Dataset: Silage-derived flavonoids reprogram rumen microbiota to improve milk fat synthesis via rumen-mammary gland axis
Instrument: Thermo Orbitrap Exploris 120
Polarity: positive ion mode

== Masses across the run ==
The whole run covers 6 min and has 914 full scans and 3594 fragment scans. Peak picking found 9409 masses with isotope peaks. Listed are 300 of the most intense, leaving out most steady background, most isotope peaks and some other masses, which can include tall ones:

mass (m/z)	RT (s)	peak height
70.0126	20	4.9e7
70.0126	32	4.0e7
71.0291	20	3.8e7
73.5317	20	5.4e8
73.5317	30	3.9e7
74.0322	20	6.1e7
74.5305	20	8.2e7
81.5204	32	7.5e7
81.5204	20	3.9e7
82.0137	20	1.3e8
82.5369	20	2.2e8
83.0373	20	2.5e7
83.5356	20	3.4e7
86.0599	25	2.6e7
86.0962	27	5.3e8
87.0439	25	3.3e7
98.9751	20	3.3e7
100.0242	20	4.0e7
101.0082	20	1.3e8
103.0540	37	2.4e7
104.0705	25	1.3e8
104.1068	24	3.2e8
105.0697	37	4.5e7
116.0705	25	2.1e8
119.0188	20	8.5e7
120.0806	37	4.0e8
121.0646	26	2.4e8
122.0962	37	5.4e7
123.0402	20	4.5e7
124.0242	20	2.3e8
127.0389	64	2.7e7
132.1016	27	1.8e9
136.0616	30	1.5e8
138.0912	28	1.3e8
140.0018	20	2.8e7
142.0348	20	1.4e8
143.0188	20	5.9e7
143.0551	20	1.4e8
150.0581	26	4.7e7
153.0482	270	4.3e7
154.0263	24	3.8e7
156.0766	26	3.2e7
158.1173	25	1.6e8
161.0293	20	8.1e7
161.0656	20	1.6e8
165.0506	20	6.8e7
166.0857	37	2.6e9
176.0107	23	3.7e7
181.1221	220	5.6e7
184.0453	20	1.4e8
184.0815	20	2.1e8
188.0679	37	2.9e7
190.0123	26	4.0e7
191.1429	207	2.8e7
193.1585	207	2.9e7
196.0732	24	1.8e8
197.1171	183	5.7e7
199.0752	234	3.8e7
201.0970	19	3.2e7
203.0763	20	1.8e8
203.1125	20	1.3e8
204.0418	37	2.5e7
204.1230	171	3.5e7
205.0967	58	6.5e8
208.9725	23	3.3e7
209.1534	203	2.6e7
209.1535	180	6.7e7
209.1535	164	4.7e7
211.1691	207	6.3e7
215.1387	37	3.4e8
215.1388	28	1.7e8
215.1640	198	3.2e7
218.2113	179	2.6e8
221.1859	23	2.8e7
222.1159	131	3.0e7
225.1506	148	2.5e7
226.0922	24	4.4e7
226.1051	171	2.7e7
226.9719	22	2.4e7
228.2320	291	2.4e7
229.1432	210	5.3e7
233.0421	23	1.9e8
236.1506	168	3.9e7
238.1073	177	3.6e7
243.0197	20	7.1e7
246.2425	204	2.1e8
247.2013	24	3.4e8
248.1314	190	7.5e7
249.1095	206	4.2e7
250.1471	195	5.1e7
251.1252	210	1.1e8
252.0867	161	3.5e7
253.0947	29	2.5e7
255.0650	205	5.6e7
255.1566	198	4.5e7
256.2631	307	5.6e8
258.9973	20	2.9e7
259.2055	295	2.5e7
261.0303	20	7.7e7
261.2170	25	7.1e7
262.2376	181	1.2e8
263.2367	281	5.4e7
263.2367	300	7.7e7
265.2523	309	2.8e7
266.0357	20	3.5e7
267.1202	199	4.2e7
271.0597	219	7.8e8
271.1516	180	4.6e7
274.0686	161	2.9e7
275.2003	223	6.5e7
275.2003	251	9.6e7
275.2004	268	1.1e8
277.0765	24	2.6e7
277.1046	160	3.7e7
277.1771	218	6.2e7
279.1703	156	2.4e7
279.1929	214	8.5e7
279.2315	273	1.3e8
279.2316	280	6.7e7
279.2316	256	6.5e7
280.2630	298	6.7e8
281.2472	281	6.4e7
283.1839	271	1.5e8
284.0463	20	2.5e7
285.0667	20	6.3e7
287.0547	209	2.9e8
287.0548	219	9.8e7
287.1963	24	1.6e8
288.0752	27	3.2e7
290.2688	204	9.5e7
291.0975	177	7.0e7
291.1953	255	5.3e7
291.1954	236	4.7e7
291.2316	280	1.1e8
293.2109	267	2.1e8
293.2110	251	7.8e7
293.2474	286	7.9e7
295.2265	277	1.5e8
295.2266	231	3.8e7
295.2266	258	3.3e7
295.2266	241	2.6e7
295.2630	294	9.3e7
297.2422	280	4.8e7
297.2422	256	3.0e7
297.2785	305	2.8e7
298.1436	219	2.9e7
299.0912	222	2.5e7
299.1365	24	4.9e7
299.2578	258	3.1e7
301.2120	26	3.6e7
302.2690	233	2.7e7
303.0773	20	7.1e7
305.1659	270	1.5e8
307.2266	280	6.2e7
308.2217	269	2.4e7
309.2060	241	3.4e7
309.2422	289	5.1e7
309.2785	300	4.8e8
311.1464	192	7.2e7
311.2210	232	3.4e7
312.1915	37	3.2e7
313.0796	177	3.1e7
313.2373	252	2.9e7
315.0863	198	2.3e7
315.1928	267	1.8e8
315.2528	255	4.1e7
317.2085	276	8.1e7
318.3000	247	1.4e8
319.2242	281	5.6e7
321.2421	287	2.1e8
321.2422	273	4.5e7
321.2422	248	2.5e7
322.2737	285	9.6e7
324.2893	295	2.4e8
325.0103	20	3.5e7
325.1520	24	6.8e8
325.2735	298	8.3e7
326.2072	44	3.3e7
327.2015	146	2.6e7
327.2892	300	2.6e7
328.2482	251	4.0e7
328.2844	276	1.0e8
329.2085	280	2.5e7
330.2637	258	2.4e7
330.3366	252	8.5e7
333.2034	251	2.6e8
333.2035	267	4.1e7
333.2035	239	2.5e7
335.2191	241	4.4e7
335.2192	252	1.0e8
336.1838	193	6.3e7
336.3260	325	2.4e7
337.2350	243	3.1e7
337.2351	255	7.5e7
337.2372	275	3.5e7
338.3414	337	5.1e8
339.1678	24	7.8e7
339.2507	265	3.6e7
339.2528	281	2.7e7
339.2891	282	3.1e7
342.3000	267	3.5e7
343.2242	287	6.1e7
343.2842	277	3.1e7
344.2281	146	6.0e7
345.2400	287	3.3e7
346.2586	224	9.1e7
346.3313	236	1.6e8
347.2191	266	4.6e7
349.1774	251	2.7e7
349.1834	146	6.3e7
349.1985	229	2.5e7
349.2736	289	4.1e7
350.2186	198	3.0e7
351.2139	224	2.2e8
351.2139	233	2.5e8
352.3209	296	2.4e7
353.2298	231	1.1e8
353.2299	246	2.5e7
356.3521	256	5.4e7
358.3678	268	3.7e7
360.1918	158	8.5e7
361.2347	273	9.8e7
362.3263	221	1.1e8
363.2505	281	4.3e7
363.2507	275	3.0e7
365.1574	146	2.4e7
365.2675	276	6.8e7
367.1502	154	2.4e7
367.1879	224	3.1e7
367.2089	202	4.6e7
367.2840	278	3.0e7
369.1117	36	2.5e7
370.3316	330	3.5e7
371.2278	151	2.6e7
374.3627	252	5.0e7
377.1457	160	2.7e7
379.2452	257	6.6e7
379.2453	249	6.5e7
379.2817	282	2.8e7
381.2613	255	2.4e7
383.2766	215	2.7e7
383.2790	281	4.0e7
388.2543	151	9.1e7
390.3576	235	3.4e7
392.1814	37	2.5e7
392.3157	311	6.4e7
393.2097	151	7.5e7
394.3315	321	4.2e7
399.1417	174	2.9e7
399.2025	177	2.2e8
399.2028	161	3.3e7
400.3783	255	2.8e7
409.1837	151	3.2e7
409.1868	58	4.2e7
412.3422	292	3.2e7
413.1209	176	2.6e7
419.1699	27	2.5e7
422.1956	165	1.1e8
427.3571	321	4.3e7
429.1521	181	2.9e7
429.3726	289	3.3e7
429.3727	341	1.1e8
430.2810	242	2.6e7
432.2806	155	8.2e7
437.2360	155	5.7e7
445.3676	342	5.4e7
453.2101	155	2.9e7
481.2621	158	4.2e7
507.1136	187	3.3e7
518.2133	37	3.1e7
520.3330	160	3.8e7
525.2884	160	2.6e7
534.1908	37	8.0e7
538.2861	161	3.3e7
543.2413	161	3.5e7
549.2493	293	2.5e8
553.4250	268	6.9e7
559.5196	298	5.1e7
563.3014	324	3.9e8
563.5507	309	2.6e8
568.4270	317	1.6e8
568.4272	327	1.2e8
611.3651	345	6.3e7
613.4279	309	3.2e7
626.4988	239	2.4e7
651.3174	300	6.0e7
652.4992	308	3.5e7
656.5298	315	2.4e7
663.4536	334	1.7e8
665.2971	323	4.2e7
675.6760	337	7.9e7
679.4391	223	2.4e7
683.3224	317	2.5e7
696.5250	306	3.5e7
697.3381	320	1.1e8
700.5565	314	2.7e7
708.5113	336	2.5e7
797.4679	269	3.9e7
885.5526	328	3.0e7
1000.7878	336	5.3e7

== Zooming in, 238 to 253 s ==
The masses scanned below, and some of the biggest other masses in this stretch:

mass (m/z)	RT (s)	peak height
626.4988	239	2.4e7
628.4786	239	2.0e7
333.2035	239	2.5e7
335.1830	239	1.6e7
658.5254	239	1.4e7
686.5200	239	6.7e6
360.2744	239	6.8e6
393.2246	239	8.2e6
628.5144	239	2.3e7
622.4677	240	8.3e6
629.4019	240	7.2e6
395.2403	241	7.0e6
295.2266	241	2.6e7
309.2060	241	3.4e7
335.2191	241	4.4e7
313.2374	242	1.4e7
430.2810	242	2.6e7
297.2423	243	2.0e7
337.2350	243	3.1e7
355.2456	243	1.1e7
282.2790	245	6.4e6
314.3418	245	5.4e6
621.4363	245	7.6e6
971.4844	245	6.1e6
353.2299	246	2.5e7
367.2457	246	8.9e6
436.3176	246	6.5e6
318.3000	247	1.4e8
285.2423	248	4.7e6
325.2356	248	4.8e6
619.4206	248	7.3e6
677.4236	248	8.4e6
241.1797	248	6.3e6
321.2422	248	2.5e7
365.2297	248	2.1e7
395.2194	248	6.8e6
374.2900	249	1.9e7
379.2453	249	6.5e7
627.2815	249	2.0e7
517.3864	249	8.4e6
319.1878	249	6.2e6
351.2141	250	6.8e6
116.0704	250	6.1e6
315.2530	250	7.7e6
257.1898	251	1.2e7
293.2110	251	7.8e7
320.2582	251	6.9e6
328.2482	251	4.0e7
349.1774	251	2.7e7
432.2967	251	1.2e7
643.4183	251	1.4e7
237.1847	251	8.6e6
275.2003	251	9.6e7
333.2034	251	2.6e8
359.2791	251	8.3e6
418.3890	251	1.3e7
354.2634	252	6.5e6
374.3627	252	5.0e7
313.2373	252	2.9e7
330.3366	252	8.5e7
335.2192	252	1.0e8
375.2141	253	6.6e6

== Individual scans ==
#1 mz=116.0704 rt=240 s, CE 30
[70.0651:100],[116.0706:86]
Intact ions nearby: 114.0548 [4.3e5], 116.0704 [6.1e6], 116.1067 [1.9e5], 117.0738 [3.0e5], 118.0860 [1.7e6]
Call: Best structure, with high confidence: Proline, O=C(O)C1CCCN1 (C5H9NO2, [M+H]+). Class: Carboxylic acids and derivatives.
Peak assignments: 70.0651: C4H8N+ pyrrolinium (proline/pyrrolidine immonium); 116.0706: C5H10NO2+ precursor
Structure candidates for C5H9NO2 [M+H]+, most likely first: 92% Proline, O=C(O)C1CCCN1; 8% other

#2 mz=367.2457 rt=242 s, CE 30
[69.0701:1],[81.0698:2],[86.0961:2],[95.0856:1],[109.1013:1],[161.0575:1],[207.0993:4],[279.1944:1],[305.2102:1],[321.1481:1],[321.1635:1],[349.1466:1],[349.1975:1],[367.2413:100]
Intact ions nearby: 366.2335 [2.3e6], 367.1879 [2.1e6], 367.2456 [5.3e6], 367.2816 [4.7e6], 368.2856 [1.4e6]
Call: Small ions: 109.1013 C8H13+, 95.0856 C7H11+, 86.0961 C5H12N+, 81.0698 C6H9+, 69.0701 C5H9+. Commonly read as 86.0961 (leucine or isoleucine immonium), though other structures fit. The spectrum may be mixed.

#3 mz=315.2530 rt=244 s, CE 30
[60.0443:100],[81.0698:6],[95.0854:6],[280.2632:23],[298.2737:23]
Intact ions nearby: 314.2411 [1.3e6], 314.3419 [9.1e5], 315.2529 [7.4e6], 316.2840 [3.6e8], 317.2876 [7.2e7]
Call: Small ions: 95.0854 C7H11+, 81.0698 C6H9+, 60.0443 C2H6NO+.

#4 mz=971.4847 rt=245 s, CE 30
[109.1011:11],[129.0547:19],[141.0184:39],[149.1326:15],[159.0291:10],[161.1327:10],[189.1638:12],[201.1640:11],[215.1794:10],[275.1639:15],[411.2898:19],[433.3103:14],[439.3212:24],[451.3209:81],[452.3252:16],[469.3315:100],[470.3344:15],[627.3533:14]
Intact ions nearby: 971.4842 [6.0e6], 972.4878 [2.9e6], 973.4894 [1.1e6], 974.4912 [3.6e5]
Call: Tentatively CC1OC(OC2C(OC3C(OC4CCC5(C)C(CCC6(C)C5CC=C5C7CC(C)(C(=O)O)CC(=O)C7(C)CCC56C)C4(C)CO)OC(C(=O)O)C(O)C3O)OC(CO)C(O)C2O)C(O)C(O)C1O or a related isomer (C48H74O20, [M+H]+).
Peak assignments: 109.1011: C8H13+; 129.0547: C6H9O3+; 141.0184: C6H5O4+; 149.1326: C11H17+; 159.0291: C6H7O5+; 161.1327: C12H17+; 189.1638: C14H21+; 201.1640: C15H21+; 215.1794: C16H23+; 275.1639: C17H23O3+; 411.2898: C27H39O3+; 433.3103: C30H41O2+; 439.3212: C29H43O3+; 451.3209: C30H43O3+; 469.3315: C30H45O4+; 627.3533: C36H51O9+

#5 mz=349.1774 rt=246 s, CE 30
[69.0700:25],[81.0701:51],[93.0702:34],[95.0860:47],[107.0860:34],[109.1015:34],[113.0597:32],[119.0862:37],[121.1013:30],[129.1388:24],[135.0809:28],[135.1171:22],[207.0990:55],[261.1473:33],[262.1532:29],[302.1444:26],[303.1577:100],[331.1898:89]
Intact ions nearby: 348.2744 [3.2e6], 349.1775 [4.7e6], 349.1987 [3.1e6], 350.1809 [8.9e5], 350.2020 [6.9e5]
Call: Small ions: 135.1171 C10H15+, 135.0809 C9H11O+, 129.1388 C7H17N2+, 121.1013 C9H13+, 119.0862 C9H11+, 113.0597 C6H9O2+, 109.1015 C8H13+, 107.0860 C8H11+, 95.0860 C7H11+, 93.0702 C7H9+, 81.0701 C6H9+, 69.0700 C5H9+.

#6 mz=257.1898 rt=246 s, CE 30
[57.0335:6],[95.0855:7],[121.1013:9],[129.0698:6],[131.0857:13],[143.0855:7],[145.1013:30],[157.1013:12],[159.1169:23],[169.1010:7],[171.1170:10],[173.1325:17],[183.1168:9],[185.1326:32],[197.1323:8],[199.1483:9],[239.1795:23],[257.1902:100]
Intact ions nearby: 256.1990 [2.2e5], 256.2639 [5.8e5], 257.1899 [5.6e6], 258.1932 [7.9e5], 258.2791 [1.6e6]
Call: Composition C18H25O+; not identified further.
Peak assignments: 57.0335: C3H5O+; 95.0855: C7H11+; 121.1013: C9H13+; 129.0698: C10H9+; 131.0857: C10H11+; 143.0855: C11H11+; 145.1013: C11H13+; 157.1013: C12H13+; 159.1169: C12H15+ loss of C6H10O; 169.1010: C13H13+ loss of C5H12O; 171.1170: C13H15+ loss of C5H10O; 173.1325: C13H17+ loss of C5H8O; 183.1168: C14H15+ loss of C4H10O; 185.1326: C14H17+ loss of C4H8O; 197.1323: C15H17+ loss of C3H8O; 199.1483: C15H19+ loss of C3H6O; 239.1795: C18H23+ loss of H2O; 257.1902: C18H25O+ precursor

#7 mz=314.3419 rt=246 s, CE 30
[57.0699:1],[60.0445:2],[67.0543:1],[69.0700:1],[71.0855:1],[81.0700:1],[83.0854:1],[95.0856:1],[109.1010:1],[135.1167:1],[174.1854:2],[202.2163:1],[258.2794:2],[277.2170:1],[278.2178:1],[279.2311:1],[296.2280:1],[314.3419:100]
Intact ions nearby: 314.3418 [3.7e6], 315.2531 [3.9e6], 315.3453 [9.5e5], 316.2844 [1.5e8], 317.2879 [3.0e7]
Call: Ion formula probably C20H44NO+.
Peak assignments: 57.0699: C4H9+; 60.0445: C2H6NO+; 67.0543: C5H7+; 69.0700: C5H9+; 71.0855: C5H11+; 81.0700: C6H9+; 83.0854: C6H11+; 95.0856: C7H11+; 109.1010: C8H13+; 174.1854: C10H24NO+; 202.2163: C12H28NO+; 258.2794: C16H36NO+ loss of C4H8; 314.3419: C20H44NO+ precursor

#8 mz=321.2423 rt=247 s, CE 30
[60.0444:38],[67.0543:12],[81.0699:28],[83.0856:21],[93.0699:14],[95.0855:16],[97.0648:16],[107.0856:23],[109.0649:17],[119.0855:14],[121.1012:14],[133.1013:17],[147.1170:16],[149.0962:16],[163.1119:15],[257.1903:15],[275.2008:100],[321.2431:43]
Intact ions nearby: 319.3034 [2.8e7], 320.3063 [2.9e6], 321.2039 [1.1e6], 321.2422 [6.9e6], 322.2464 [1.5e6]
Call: A weak lead: FA 18:4;O ethyl ester, C20H32O3, [M+H]+.
Peak assignments: 67.0543: C5H7+; 81.0699: C6H9+; 83.0856: C6H11+; 93.0699: C7H9+; 95.0855: C7H11+; 97.0648: C6H9O+; 107.0856: C8H11+; 109.0649: C7H9O+; 119.0855: C9H11+; 121.1012: C9H13+; 133.1013: C10H13+; 147.1170: C11H15+; 149.0962: C10H13O+; 163.1119: C11H15O+; 257.1903: C18H25O+; 275.2008: C18H27O2+ loss of C2H6O; 321.2431: C20H33O3+ precursor

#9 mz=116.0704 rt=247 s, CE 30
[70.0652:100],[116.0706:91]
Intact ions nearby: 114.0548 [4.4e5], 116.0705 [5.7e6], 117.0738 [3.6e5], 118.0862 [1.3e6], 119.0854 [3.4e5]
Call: Best structure, with high confidence: Proline, O=C(O)C1CCCN1 (C5H9NO2, [M+H]+). Class: Carboxylic acids and derivatives.
Peak assignments: 70.0652: C4H8N+ pyrrolinium (proline/pyrrolidine immonium); 116.0706: C5H10NO2+ precursor
Structure candidates for C5H9NO2 [M+H]+, most likely first: 92% Proline, O=C(O)C1CCCN1; 8% other

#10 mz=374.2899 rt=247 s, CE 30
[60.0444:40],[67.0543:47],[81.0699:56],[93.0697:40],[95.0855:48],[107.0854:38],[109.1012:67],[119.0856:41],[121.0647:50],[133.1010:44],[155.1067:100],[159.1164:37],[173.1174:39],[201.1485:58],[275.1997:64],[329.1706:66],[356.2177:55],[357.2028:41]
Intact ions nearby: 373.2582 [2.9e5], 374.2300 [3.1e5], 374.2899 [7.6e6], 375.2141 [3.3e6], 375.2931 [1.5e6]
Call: Composition C20H40NO5+; not identified further.
Peak assignments: 67.0543: C5H7+; 81.0699: C6H9+; 93.0697: C7H9+; 95.0855: C7H11+; 107.0854: C8H11+; 109.1012: C8H13+; 119.0856: C9H11+; 121.0647: C8H9O+; 133.1010: C10H13+; 155.1067: C9H15O2+; 159.1164: C12H15+; 173.1174: C9H17O3+; 201.1485: C11H21O3+; 275.1997: C18H27O2+

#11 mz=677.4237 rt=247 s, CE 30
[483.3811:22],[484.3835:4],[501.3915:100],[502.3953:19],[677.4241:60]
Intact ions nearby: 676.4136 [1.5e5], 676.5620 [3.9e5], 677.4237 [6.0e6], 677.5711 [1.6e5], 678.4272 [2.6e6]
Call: Ion C36H62NaO10+, likely [M+Na]+ of C36H62O10; structure open.
Peak assignments: 483.3811: C30H52NaO3+; 501.3915: C30H54NaO4+; 677.4241: C36H62NaO10+ precursor

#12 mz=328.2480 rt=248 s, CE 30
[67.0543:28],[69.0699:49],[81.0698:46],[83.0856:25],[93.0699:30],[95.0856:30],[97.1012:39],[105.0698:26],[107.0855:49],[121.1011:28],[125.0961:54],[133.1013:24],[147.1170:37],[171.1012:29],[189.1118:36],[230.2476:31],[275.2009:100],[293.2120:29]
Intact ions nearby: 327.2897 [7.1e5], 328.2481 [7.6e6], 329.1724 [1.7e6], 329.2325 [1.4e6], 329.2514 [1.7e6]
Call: Composition C18H34NO4+; not identified further.
Peak assignments: 67.0543: C5H7+; 69.0699: C5H9+; 81.0698: C6H9+; 83.0856: C6H11+; 93.0699: C7H9+; 95.0856: C7H11+; 97.1012: C7H13+; 105.0698: C8H9+; 107.0855: C8H11+; 121.1011: C9H13+; 125.0961: C8H13O+; 133.1013: C10H13+; 147.1170: C11H15+; 171.1012: C9H15O3+; 189.1118: C9H17O4+; 230.2476: C14H32NO+ loss of C4H2O3; 275.2009: C18H27O2+ loss of 2 H2O + NH3; 293.2120: C18H29O3+ loss of H2O + NH3

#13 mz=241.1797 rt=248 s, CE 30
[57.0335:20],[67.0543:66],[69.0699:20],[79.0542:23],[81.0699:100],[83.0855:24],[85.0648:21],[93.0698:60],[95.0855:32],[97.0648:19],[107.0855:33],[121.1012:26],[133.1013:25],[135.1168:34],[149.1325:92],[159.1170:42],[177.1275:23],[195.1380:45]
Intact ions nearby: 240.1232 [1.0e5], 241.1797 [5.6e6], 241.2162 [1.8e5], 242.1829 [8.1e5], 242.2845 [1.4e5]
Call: A weak lead: FA 12:2;O ethyl ester, C14H24O3, [M+H]+.
Peak assignments: 57.0335: C3H5O+; 67.0543: C5H7+; 69.0699: C5H9+; 79.0542: C6H7+; 81.0699: C6H9+; 83.0855: C6H11+; 85.0648: C5H9O+; 93.0698: C7H9+; 95.0855: C7H11+; 97.0648: C6H9O+; 107.0855: C8H11+; 121.1012: C9H13+; 135.1168: C10H15+; 149.1325: C11H17+ loss of C3H8O3; 159.1170: C12H15+; 177.1275: C12H17O+; 195.1380: C12H19O2+ loss of C2H6O

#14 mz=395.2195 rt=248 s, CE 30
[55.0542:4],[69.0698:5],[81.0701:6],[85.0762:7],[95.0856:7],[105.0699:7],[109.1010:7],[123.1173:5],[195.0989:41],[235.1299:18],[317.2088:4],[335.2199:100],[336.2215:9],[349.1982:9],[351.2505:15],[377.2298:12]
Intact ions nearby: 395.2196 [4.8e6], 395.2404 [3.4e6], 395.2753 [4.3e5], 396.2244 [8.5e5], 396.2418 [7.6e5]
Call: Comes out with scan 10, and together they fit one molecule, C20H36O5, as [M+NH4]+ there and [M+K]+ here. That would make the ion C20H36KO5+.

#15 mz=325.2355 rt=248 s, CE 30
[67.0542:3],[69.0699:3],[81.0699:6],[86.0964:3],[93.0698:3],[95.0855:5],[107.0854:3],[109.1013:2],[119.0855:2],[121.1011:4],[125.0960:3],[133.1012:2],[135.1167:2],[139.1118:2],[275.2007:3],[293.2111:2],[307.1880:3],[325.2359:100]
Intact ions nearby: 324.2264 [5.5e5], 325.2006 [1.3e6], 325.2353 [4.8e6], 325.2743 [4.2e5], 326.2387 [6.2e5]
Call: Small ions: 139.1118 C9H15O+, 135.1167 C10H15+, 133.1012 C10H13+, 125.0960 C8H13O+, 121.1011 C9H13+, 119.0855 C9H11+, 109.1013 C8H13+, 107.0854 C8H11+, 95.0855 C7H11+, 93.0698 C7H9+, 86.0964 C5H12N+, 81.0699 C6H9+, 69.0699 C5H9+, 67.0542 C5H7+. Commonly read as 86.0964 (leucine or isoleucine immonium), though other structures fit.

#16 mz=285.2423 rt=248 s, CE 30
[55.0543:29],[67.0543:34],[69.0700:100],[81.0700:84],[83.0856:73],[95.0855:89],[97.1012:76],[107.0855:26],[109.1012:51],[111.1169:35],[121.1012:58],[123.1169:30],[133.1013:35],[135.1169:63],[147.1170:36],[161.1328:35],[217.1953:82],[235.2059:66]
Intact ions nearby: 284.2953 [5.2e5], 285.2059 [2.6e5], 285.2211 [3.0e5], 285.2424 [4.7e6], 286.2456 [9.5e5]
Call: Composition C17H33O3+; not identified further. Class: Fatty Acyls.
Peak assignments: 55.0543: C4H7+; 67.0543: C5H7+; 69.0700: C5H9+; 81.0700: C6H9+; 83.0856: C6H11+; 95.0855: C7H11+; 97.1012: C7H13+; 107.0855: C8H11+; 109.1012: C8H13+; 111.1169: C8H15+; 121.1012: C9H13+; 123.1169: C9H15+; 133.1013: C10H13+; 135.1169: C10H15+; 147.1170: C11H15+; 217.1953: C16H25+; 235.2059: C16H27O+

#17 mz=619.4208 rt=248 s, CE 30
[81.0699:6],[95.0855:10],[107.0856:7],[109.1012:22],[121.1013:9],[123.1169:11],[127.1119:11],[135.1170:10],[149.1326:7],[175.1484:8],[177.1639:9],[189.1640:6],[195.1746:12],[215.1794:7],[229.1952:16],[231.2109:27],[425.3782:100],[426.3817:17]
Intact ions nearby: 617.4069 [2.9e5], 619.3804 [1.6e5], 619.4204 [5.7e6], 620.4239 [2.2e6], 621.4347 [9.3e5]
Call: Composition C36H59O8+; not identified further.
Peak assignments: 81.0699: C6H9+; 95.0855: C7H11+; 107.0856: C8H11+; 109.1012: C8H13+; 121.1013: C9H13+; 123.1169: C9H15+; 127.1119: C8H15O+; 135.1170: C10H15+; 149.1326: C11H17+; 175.1484: C13H19+; 177.1639: C13H21+; 189.1640: C14H21+; 195.1746: C13H23O+; 215.1794: C16H23+; 229.1952: C17H25+; 231.2109: C17H27+; 425.3782: C30H49O+

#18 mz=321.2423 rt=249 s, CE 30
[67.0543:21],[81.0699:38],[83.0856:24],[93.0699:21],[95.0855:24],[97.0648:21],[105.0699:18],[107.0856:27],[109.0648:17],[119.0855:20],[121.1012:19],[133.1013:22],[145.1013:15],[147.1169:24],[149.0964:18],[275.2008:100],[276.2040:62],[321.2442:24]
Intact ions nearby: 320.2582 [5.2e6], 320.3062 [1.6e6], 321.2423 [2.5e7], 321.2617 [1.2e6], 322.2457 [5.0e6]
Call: Elutes with scan 10, and together they fit one molecule, C20H36O5, as [M+NH4]+ there and [M+H-2H2O]+ here. So this ion is probably C20H33O3+.
Peak assignments: 67.0543: C5H7+; 81.0699: C6H9+; 83.0856: C6H11+; 93.0699: C7H9+; 95.0855: C7H11+; 97.0648: C6H9O+; 105.0699: C8H9+; 107.0856: C8H11+; 109.0648: C7H9O+; 119.0855: C9H11+; 121.1012: C9H13+; 133.1013: C10H13+; 145.1013: C11H13+; 147.1169: C11H15+; 149.0964: C10H13O+; 275.2008: C18H27O2+ loss of C2H6O; 321.2442: C20H33O3+ precursor

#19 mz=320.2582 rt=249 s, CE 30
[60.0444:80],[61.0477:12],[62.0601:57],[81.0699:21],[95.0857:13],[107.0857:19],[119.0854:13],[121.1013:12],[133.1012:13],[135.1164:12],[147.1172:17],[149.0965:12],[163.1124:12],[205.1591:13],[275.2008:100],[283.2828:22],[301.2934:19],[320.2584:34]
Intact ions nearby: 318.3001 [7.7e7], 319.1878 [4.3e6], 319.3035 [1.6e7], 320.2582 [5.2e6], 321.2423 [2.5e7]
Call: N-acylethanolamine; NAE 18:4; C20H33NO2; [M+H]+.
Peak assignments: 60.0444: C2H6NO+; 62.0601: C2H8NO+; 81.0699: C6H9+; 95.0857: C7H11+; 107.0857: C8H11+; 119.0854: C9H11+; 121.1013: C9H13+; 133.1012: C10H13+; 135.1164: C10H15+; 147.1172: C11H15+; 149.0965: C10H13O+; 163.1124: C11H15O+; 205.1591: C14H21O+; 275.2008: C18H27O2+ loss of C2H7N; 320.2584: C20H34NO2+ precursor

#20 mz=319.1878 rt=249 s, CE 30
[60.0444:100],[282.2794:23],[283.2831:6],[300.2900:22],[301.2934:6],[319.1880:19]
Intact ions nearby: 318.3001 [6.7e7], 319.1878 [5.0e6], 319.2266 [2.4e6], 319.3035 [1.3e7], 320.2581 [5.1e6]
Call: Ion formula probably C17H28NaO4+. This ion alone may not settle the call. Some main peaks are unassigned, so the spectrum may be mixed. The spectrum may be mixed.

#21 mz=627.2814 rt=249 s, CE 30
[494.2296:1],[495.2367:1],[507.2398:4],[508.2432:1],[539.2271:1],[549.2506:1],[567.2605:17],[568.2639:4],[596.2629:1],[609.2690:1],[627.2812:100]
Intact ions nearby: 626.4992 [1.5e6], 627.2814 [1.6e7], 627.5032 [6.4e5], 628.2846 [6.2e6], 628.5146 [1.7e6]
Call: Ion C35H39N4O7+, likely [M+H]+ of C35H38N4O7; structure open. Class: Tetrapyrroles and derivatives.
Peak assignments: 494.2296: C27H32N3O6+; 495.2367: C29H35O7+; 539.2271: C31H31N4O5+ loss of C4H8O2; 549.2506: C33H33N4O4+ loss of C2H6O3; 567.2605: C33H35N4O5+ loss of C2H4O2; 609.2690: C35H37N4O6+ loss of H2O; 627.2812: C35H39N4O7+ precursor
Structure candidates for C35H38N4O7 [M+H]+, most likely first: 42% CCC1c2cc3[nH]c4c(c3C)C(=O)C(O)(C(=O)OC)c4c3nc(cc4[nH]c(cc(n2)C1C)c(C(C)=O)c4C)C(C)C3CCC(=O)O; 58% other

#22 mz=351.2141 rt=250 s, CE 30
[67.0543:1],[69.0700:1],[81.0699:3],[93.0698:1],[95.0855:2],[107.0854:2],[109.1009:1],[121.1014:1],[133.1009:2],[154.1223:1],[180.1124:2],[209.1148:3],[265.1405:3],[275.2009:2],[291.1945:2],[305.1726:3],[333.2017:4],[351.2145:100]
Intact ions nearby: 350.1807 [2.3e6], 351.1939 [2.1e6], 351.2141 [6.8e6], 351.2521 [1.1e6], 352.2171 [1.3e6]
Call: Neutral losses: C2H6O to 305.1726. Small ions: 133.1009 C10H13+, 121.1014 C9H13+, 109.1009 C8H13+, 107.0854 C8H11+, 95.0855 C7H11+, 93.0698 C7H9+, 81.0699 C6H9+, 69.0700 C5H9+, 67.0543 C5H7+.

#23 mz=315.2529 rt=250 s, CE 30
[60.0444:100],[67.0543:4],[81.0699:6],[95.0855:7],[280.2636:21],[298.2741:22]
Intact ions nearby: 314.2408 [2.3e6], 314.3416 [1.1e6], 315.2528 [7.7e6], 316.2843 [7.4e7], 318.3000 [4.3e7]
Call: Composition C18H35O4+; not identified further. This ion alone may not settle the call. Some main peaks are unassigned, so the spectrum may be mixed.

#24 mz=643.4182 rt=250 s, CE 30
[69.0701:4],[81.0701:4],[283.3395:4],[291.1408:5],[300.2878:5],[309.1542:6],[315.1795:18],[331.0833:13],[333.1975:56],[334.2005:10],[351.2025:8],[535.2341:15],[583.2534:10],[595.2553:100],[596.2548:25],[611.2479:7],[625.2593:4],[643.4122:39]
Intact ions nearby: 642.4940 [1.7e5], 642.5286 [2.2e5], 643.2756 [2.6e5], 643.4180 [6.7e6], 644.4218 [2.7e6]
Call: Comes out with scan 12, and the two masses fit one molecule, C18H30O4, as [M+NH4]+ there and [2M+Na]+ here. The ion is then C36H60NaO8+.

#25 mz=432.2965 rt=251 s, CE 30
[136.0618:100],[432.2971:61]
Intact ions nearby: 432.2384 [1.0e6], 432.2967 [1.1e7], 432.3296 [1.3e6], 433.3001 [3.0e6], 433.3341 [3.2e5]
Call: Ion C23H38N5O3+, likely [M+H]+ of C23H37N5O3; structure open.
Peak assignments: 136.0618: C5H6N5+; 432.2971: C23H38N5O3+ precursor
Structure candidates for C23H37N5O3 [M+H]+, most likely first: 15% O=C(O)CCCCCCCCCCCCCCCCC(=O)Nc1ncnc2nc[nH]c12 (in silico); 6% 10-(6-aminopurin-9-yl)-8-oxooctadecanoic acid, CCCCCCCCC(CC(=O)CCCCCCC(=O)O)n1cnc2c(N)ncnc21; 79% other

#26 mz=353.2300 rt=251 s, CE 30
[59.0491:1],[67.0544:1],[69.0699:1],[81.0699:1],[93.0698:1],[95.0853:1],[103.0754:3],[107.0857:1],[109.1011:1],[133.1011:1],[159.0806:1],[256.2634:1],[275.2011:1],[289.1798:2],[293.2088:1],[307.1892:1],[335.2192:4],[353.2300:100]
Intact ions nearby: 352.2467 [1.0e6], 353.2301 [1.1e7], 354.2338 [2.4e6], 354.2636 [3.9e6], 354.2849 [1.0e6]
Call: Ion formula probably C18H34NaO5+. This ion alone may not settle the call.
Peak assignments: 59.0491: C3H7O+; 67.0544: C5H7+; 69.0699: C5H9+; 81.0699: C6H9+; 93.0698: C7H9+; 95.0853: C7H11+; 103.0754: C5H11O2+; 107.0857: C8H11+; 109.1011: C8H13+; 133.1011: C10H13+; 159.0806: C11H11O+; 275.2011: C18H27O2+; 293.2088: C16H30NaO3+ loss of C2H4O2; 307.1892: C16H28NaO4+ loss of C2H6O; 335.2192: C18H32NaO4+ loss of H2O; 353.2300: C18H34NaO5+ precursor

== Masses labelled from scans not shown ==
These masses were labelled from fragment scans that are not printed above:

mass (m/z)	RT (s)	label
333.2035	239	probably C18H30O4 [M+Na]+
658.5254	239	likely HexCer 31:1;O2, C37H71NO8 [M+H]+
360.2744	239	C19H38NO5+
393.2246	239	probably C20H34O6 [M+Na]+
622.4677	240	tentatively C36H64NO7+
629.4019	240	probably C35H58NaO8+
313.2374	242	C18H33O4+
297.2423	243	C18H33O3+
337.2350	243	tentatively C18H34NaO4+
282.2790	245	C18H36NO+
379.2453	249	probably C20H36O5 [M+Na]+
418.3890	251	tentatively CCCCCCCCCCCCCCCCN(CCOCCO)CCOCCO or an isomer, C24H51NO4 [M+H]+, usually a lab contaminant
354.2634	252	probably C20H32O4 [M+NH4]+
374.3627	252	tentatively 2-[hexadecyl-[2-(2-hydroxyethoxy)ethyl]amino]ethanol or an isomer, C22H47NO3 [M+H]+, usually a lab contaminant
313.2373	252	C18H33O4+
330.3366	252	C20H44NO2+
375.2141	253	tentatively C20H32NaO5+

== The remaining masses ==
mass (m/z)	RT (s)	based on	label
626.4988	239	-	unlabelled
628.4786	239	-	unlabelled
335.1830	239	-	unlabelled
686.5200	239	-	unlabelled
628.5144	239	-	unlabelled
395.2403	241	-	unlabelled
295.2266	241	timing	probably [M+H-H2O]+ of the molecule that gives 313.2374 (C18H32O4)
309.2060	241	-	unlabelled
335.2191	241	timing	probably [M+Na]+ of the molecule that gives 313.2374 (C18H32O4)
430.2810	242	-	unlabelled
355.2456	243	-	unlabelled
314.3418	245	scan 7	tentatively C20H44NO+
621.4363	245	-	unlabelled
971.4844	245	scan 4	tentatively CC1OC(OC2C(OC3C(OC4CCC5(C)C(CCC6(C)C5CC=C5C7CC(C)(C(=O)O)CC(=O)C7(C)CCC56C)C4(C)CO)OC(C(=O)O)C(O)C3O)OC(CO)C(O)C2O)C(O)C(O)C1O or an isomer, C48H74O20 [M+H]+
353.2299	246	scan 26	tentatively C18H34NaO5+
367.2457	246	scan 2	unlabelled
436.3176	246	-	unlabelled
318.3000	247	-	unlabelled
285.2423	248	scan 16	C17H33O3+
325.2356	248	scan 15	unlabelled
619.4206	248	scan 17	C36H59O8+
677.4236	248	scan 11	probably C36H62O10 [M+Na]+
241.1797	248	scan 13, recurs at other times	tentatively FA 12:2;O ethyl ester, C14H24O3 [M+H]+ (perhaps background, or a peak's tail)
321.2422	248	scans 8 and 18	tentatively FA 18:4;O ethyl ester, C20H32O3 [M+H]+
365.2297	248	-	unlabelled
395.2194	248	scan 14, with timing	probably [M+K]+ of the molecule that gives 379.2453 (C20H36O5)
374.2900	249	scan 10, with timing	probably [M+NH4]+ of the molecule that gives 379.2453 (C20H36O5)
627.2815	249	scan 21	probably C35H38N4O7 [M+H]+
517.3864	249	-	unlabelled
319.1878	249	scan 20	tentatively C17H28NaO4+ (the spectrum may be mixed)
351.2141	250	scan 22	unlabelled
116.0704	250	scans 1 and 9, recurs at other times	Proline, C5H9NO2 [M+H]+ (perhaps background, or a peak's tail)
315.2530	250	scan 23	probably C18H35O4+ (the spectrum may be mixed)
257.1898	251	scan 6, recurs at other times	C18H25O+ (perhaps background, or a peak's tail)
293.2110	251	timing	probably [M+H-H2O]+ of the molecule that gives 328.2482 (C18H30O4)
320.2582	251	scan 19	NAE 18:4, C20H33NO2 [M+H]+
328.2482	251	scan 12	C18H34NO4+, which with 333.2034, 349.1774, 293.2110, 275.2003 and 643.4183 fits [M+NH4]+ of C18H30O4
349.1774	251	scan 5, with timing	probably [M+K]+ of the molecule that gives 328.2482 (C18H30O4)
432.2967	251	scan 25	probably C23H37N5O3 [M+H]+
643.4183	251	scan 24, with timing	probably [2M+Na]+ of the molecule that gives 328.2482 (C18H30O4)
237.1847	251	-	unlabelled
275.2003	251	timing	probably [M+H-2H2O]+ of the molecule that gives 328.2482 (C18H30O4)
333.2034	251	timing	probably [M+Na]+ of the molecule that gives 328.2482 (C18H30O4)
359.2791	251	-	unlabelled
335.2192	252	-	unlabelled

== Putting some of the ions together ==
- At 242 s, 3 masses probably come from one molecule, C18H32O4: 313.2374 [M+H]+, 335.2191 [M+Na]+ and 295.2266 [M+H-H2O]+.
- At 249 s, 3 masses probably come from one molecule, C20H36O5: 379.2453 [M+Na]+, 374.2900 [M+NH4]+ and 395.2194 [M+K]+.
- At 251 s, 6 masses probably come from one molecule, C18H30O4: 328.2482 [M+NH4]+, 333.2034 [M+Na]+, 349.1774 [M+K]+, 293.2110 [M+H-H2O]+, 275.2003 [M+H-2H2O]+ and 643.4183 [2M+Na]+.